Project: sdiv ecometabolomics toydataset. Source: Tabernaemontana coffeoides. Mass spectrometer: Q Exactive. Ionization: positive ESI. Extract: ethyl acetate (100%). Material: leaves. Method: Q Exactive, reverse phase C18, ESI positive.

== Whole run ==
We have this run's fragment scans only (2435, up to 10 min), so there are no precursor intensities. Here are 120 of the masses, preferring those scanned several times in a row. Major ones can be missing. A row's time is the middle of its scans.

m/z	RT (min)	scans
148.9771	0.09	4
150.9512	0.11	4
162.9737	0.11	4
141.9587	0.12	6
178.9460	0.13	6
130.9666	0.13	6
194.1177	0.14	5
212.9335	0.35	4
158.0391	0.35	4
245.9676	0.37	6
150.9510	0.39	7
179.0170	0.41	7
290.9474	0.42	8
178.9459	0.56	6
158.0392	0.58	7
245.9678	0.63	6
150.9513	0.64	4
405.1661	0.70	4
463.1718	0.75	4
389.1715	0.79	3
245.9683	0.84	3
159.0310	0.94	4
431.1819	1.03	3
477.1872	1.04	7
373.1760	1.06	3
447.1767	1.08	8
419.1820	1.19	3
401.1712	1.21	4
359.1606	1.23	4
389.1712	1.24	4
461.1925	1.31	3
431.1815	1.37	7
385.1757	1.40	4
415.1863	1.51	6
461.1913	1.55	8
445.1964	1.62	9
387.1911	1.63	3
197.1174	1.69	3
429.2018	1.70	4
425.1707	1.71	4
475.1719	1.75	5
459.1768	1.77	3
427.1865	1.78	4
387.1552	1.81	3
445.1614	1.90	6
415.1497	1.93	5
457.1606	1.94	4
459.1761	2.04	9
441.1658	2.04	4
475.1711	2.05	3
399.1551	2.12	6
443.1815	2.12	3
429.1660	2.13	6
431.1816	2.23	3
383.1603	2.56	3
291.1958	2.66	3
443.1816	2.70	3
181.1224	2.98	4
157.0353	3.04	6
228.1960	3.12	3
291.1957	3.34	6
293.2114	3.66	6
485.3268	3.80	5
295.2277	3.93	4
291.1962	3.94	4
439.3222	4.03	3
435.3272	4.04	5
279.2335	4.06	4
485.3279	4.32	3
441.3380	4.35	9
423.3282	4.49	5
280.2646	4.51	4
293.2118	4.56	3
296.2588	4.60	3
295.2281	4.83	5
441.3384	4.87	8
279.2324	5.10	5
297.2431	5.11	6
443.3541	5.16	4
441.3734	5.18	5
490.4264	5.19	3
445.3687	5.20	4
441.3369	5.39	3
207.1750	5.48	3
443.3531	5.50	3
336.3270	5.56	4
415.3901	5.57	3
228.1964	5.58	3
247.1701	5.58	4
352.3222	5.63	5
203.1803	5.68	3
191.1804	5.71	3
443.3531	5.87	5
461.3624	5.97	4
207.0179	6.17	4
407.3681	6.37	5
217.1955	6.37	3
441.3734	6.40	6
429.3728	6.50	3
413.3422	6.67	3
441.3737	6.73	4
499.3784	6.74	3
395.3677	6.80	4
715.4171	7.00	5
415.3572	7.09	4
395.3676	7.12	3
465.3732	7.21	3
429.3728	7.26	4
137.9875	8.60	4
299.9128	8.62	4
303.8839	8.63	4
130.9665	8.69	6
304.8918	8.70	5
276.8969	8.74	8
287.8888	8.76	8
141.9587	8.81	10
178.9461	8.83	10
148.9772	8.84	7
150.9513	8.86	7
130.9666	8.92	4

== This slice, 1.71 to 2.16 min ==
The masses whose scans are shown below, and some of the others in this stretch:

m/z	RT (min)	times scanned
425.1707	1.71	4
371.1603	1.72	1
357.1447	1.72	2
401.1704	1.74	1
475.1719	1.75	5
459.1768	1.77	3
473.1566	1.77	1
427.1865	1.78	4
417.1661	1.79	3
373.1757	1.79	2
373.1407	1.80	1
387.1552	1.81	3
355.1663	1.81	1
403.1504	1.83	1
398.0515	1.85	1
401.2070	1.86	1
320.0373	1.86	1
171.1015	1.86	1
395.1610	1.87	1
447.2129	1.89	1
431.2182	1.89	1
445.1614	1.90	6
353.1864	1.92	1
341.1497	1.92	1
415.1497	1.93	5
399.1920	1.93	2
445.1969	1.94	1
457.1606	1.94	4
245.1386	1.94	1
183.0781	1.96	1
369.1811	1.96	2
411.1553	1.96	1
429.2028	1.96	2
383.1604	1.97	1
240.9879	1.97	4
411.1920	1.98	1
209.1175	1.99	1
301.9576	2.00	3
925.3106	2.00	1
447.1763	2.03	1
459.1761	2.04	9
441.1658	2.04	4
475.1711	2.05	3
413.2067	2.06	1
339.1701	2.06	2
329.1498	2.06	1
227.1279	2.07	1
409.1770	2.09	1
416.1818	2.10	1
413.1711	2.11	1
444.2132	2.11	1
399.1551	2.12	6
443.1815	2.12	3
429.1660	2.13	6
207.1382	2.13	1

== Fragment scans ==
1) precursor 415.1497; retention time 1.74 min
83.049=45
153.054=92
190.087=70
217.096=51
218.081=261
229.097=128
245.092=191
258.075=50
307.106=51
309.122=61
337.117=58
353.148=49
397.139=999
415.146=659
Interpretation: Losses from the precursor: H2O to 397.139. Formula candidates: C21H23N2O7+ 0.88. Top candidate: [M+H]+ of C21H22N2O7. If C21H23N2O7+: peaks explained: 397.139 C21H21N2O6+, 218.081 C12H12NO3+. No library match. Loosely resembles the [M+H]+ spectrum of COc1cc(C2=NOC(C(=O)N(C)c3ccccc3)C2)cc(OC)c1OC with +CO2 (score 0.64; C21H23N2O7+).

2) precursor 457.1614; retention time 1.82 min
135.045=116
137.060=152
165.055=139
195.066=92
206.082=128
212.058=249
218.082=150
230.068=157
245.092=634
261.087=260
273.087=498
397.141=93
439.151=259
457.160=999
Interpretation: Losses from the precursor: H2O to 439.151, C2H4O2 to 397.141. Peaks explained: 439.151 C23H23N2O7+, 273.087 C14H13N2O4+, 261.087 C13H13N2O4+, 245.092 C13H13N2O3+. Tentative composition C23H25N2O8+. Confidence 0.56.

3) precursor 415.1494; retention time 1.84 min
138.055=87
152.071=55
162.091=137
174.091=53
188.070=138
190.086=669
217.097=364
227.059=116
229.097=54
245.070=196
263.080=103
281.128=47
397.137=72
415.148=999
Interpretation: Formula candidates: C21H23N2O7+ 0.80. Top candidate: [M+H]+ of C21H22N2O7. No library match.

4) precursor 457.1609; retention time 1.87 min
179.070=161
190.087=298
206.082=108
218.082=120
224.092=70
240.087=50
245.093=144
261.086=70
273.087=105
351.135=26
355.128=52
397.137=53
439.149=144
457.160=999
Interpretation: Peaks explained: 439.149 C23H23N2O7+, 245.093 C13H13N2O3+, 190.087 C11H12NO2+, 179.070 C10H11O3+. Ion C23H25N2O8+, likely [M+H]+ of C23H24N2O8; structure open. Confidence 0.81.

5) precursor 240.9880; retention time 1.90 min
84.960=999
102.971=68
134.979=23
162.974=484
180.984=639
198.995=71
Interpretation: Reads as inorganic or metal-containing ion. Confidence 0.80.

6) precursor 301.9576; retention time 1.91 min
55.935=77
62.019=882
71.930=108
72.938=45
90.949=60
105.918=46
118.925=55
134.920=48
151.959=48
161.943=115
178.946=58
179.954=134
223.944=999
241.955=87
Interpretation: Reads as inorganic or metal-containing ion. Confidence 0.80.

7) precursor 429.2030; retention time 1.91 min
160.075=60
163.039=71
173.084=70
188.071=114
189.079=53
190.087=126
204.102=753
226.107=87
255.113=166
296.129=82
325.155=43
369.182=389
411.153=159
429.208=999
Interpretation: Losses from the precursor: C2H4O2 to 369.182. Formula candidates: C23H29N2O6+ 0.27. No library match.

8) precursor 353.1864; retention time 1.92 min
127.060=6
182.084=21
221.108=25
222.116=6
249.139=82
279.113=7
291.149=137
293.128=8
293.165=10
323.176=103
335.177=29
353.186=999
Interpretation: Assigned product ions: 335.177 C21H23N2O2+, 323.176 C20H23N2O2+, 293.165 C19H21N2O+, 291.149 C19H19N2O+, 249.139 C17H17N2+, 221.108 C15H13N2+. Ion formula C21H25N2O3+; adduct and structure open. Confidence 0.99.

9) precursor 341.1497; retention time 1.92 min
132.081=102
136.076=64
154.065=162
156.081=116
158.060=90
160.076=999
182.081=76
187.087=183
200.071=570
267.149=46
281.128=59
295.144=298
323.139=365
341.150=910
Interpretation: Assigned product ions: 323.139 C19H19N2O3+, 295.144 C18H19N2O2+, 200.071 C12H10NO2+, 187.087 C11H11N2O+, 160.076 C10H10NO+, 154.065 C11H8N+. Ion C19H21N2O4+, likely [M+H]+ of C19H20N2O4; structure open. Confidence 0.97.

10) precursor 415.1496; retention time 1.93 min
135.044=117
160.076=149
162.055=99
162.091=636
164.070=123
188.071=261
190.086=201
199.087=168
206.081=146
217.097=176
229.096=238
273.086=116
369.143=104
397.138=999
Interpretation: Losses from the precursor: H2O to 397.138. Formula candidates: C19H24N2NaO7+ 0.18. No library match.

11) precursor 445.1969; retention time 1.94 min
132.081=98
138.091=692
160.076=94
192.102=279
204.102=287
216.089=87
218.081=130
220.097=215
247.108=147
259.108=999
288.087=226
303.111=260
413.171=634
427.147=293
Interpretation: Losses from the precursor: CH4O to 413.171. Formula candidates: C23H29N2O7+ 0.14. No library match.

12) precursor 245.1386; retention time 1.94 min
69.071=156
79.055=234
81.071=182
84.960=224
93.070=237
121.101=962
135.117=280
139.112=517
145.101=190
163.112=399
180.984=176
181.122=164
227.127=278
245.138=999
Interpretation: Assigned product ions: 227.127 C12H19O4+, 163.112 C11H15O+, 139.112 C9H15O+, 135.117 C10H15+, 93.070 C7H9+, 79.055 C6H7+. Ion C12H21O5+, likely [M+H]+ of C12H20O5; structure open. Confidence 0.92.
Chance of each structure for C12H20O5 [M+H]+: Pandangolide 1a, CC1CCCCCC(O)C(=O)C(O)CC(=O)O1, p=0.09; 6-[5-(carboxymethyl)oxolan-2-yl]hexanoic acid, O=C(O)CCCCCC1CCC(CC(=O)O)O1, p=0.05; O=C(O)CCCCCCCC1OC(=O)CC1O, p=0.03; something else, p=0.83

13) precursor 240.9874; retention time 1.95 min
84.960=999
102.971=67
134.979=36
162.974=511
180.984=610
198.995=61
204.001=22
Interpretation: Reads as inorganic or metal-containing ion. Confidence 0.80.

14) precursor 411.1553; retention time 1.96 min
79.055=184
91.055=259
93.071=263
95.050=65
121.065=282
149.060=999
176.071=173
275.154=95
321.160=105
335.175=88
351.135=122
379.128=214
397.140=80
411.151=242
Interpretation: Losses from the precursor: CH4O to 379.128, C2H4O2 to 351.135. Assigned ions: 379.128 C21H19N2O5+, 149.060 C9H9O2+, 121.065 C8H9O+, 93.071 C7H9+, 91.055 C7H7+, 79.055 C6H7+. Ion C22H23N2O6+, likely [M+H]+ of C22H22N2O6; structure open. Confidence 0.80.
Chance of each structure for C22H22N2O6 [M+H]+: COc1cc(C(=O)OCC(=O)N(CCC#N)c2ccc3c(c2)OCCO3)ccc1C, p=0.07; CCN(Cc1ccc2c(c1)OCCO2)C(=O)COC(=O)COc1ccc(C#N)cc1, p=0.03; something else, p=0.90

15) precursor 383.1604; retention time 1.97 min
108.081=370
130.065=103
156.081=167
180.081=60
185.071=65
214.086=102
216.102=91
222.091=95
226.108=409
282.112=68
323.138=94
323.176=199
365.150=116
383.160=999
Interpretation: Losses from the precursor: H2O to 365.150, C8H13NO5 to 180.081. Assigned product ions: 226.108 C11H16NO4+, 108.081 C7H10N+. Ion C21H23N2O5+, likely [M+H]+ of C21H22N2O5; structure open. Confidence 0.81.
Chance of each structure for C21H22N2O5 [M+H]+: CC(=O)OC1C2C3CC4C5=[N+]([O-])c6ccccc6C51CC2[N+]4([O-])C(C)C3C=O, p=0.11; something else, p=0.89

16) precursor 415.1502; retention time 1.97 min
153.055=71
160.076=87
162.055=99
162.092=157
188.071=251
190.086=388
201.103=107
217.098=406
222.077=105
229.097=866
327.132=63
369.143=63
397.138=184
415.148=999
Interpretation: Formula candidates: C19H24N2NaO7+ 0.10. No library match.

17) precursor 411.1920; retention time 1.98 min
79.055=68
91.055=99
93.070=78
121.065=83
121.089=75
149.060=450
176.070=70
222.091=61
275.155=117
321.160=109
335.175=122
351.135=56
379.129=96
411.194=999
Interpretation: Assigned product ions: 335.175 C21H23N2O2+, 321.160 C20H21N2O2+, 275.155 C19H19N2+, 149.060 C9H9O2+, 121.065 C8H9O+, 91.055 C7H7+. Ion C23H27N2O5+, likely [M+H]+ of C23H26N2O5; structure open. Confidence 0.91.
Chance of each structure for C23H26N2O5 [M+H]+: CC=C1C[N+]2([O-])CCC34C(=Nc5ccccc53)C2CC1C4(COC(C)=O)C(=O)OC, p=0.38; something else, p=0.62

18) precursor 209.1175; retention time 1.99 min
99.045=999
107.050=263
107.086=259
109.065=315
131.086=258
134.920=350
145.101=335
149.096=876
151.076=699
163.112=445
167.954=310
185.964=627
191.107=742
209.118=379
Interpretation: Comes out with scan 12, and the two masses fit one molecule, C12H20O5, as [M+H]+ there and [M+H-2H2O]+ here. The ion is then C12H17O3+.

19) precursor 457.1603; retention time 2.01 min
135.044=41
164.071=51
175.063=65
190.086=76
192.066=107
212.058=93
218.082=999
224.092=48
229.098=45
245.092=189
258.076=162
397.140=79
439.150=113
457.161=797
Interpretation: Losses from the precursor: H2O to 439.150. Assigned product ions: 439.150 C23H23N2O7+, 258.076 C14H12NO4+, 245.092 C13H13N2O3+, 218.082 C12H12NO3+. Ion C23H25N2O8+, likely [M+H]+ of C23H24N2O8; structure open. Confidence 0.80.

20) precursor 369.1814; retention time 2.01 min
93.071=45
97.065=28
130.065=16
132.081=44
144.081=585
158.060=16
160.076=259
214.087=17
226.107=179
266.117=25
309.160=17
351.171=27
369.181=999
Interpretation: Peaks explained: 226.107 C11H16NO4+, 160.076 C10H10NO+, 144.081 C10H10N+, 93.071 C7H9+. Ion C21H25N2O4+, likely [M+H]+ of C21H24N2O4; structure open. Confidence 0.95.
Chance of each structure for C21H24N2O4 [M+H]+: Vincaminine, COC(=O)C1(O)CC2(C(C)=O)CCCN3CCc4c(n1c1ccccc41)C32, p=0.34; COC(=O)C1(O)CC23CCOC2CCN2CCc4c(n1c1ccccc41)C23, p=0.13; COC(=O)C1=CC2C(CCN3CCC4(C(=O)Nc5ccccc54)C23)C(C)O1, p=0.04; something else, p=0.49

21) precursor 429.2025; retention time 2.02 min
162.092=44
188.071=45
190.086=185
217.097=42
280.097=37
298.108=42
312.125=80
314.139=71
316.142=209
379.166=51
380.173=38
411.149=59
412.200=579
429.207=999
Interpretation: Assigned product ions: 312.125 C18H18NO4+, 190.086 C11H12NO2+. Tentative composition C23H29N2O6+. Confidence 0.80.

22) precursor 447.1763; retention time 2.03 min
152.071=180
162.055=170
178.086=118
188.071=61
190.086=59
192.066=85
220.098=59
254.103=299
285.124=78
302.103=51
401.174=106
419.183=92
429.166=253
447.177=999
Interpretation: Losses from the precursor: H2O to 429.166, CO to 419.183, CH2O2 to 401.174, C6H10O5 to 285.124. Fragment formulas: 429.166 C22H25N2O7+, 254.103 C12H16NO5+, 152.071 C8H10NO2+. Tentative composition C22H27N2O8+. Confidence 0.55.

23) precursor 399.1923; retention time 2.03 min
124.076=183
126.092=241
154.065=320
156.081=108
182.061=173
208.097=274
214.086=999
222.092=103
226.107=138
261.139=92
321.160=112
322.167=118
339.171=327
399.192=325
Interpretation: Assigned product ions: 339.171 C20H23N2O3+, 214.086 C13H12NO2+, 208.097 C11H14NO3+, 154.065 C11H8N+. Ion C22H27N2O5+, likely [M+H]+ of C22H26N2O5; structure open. Confidence 0.99.
Chance of each structure for C22H26N2O5 [M+H]+: CC=C1C[N+]2([O-])CCC1C(COC(C)=O)(C(=O)OC)c1[nH]c3ccccc3c1C2 (in silico), p=0.14; something else, p=0.86

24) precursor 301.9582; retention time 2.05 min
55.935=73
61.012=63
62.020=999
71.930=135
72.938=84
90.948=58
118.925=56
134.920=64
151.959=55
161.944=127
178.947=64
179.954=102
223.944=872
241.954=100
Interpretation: Reads as inorganic or metal-containing ion. Confidence 0.80.

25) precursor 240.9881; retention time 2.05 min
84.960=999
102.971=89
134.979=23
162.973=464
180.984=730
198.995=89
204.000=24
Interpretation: Reads as inorganic or metal-containing ion. Confidence 0.80.

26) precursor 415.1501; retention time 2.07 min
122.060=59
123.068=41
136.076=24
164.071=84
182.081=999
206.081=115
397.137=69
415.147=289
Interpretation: Fragment formulas: 206.081 C11H12NO3+, 182.081 C9H12NO3+, 164.071 C9H10NO2+, 122.060 C7H8NO+. Ion formula C21H23N2O7+; adduct and structure open. Confidence 0.94.

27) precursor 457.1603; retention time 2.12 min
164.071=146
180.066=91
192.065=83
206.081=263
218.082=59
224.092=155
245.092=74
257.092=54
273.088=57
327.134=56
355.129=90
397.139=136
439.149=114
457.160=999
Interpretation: Losses from the precursor: H2O to 439.149, C2H4O2 to 397.139. Fragment formulas: 224.092 C11H14NO4+, 206.081 C11H12NO3+, 164.071 C9H10NO2+. Tentative composition C23H25N2O8+. Confidence 0.55.

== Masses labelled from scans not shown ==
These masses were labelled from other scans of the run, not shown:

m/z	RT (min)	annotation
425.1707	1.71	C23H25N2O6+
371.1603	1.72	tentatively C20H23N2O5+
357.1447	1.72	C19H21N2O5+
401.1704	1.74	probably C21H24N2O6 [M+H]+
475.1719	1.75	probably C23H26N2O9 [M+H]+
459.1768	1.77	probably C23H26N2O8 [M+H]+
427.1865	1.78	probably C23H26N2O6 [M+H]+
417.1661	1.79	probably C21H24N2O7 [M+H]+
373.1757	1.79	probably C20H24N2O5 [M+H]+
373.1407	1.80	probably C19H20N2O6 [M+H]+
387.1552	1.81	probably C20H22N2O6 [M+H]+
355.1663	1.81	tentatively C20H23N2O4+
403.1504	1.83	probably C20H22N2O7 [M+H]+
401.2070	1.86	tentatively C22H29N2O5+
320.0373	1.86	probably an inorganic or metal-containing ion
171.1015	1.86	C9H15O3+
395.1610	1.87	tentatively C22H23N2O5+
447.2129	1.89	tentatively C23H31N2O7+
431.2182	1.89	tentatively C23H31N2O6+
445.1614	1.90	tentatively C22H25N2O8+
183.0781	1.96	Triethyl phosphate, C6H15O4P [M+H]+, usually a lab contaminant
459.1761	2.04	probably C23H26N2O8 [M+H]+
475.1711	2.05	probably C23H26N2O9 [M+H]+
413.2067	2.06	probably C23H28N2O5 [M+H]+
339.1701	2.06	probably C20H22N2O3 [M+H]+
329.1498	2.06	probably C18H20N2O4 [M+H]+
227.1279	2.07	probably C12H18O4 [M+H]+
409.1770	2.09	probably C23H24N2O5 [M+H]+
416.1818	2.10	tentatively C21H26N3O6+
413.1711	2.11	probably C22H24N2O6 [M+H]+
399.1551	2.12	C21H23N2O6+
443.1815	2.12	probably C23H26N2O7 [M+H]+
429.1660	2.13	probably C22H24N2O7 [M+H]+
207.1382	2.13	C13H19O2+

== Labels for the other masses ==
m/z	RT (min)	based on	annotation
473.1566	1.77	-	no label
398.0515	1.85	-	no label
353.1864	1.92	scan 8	C21H25N2O3+
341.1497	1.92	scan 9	probably C19H20N2O4 [M+H]+
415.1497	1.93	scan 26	C21H23N2O7+
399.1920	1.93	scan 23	probably C22H26N2O5 [M+H]+
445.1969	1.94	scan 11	no label
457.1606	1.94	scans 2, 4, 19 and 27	probably C23H24N2O8 [M+H]+
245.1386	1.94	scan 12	probably C12H20O5 [M+H]+
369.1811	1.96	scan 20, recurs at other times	probably C21H24N2O4 [M+H]+ (perhaps background, or a peak's tail)
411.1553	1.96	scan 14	probably C22H22N2O6 [M+H]+
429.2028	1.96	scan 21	tentatively C23H29N2O6+
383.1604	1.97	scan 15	probably C21H22N2O5 [M+H]+
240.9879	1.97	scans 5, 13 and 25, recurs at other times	probably an inorganic or metal-containing ion (perhaps background, or a peak's tail)
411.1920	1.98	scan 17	probably C23H26N2O5 [M+H]+
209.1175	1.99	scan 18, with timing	probably [M+H-2H2O]+ of the molecule that gives 245.1386 (C12H20O5)
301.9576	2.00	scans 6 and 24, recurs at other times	probably an inorganic or metal-containing ion (perhaps background, or a peak's tail)
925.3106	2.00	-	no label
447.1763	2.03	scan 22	tentatively C22H27N2O8+
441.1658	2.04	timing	probably [M+H-H2O]+ of the molecule that gives 459.1761 (C23H26N2O8)
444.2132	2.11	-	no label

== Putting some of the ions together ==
- At 1.94 min, 2 masses probably come from one molecule, C12H20O5: 245.1386 [M+H]+ and 209.1175 [M+H-2H2O]+.
- At 2.04 min, 2 masses probably come from one molecule, C23H26N2O8: 459.1761 [M+H]+ and 441.1658 [M+H-H2O]+.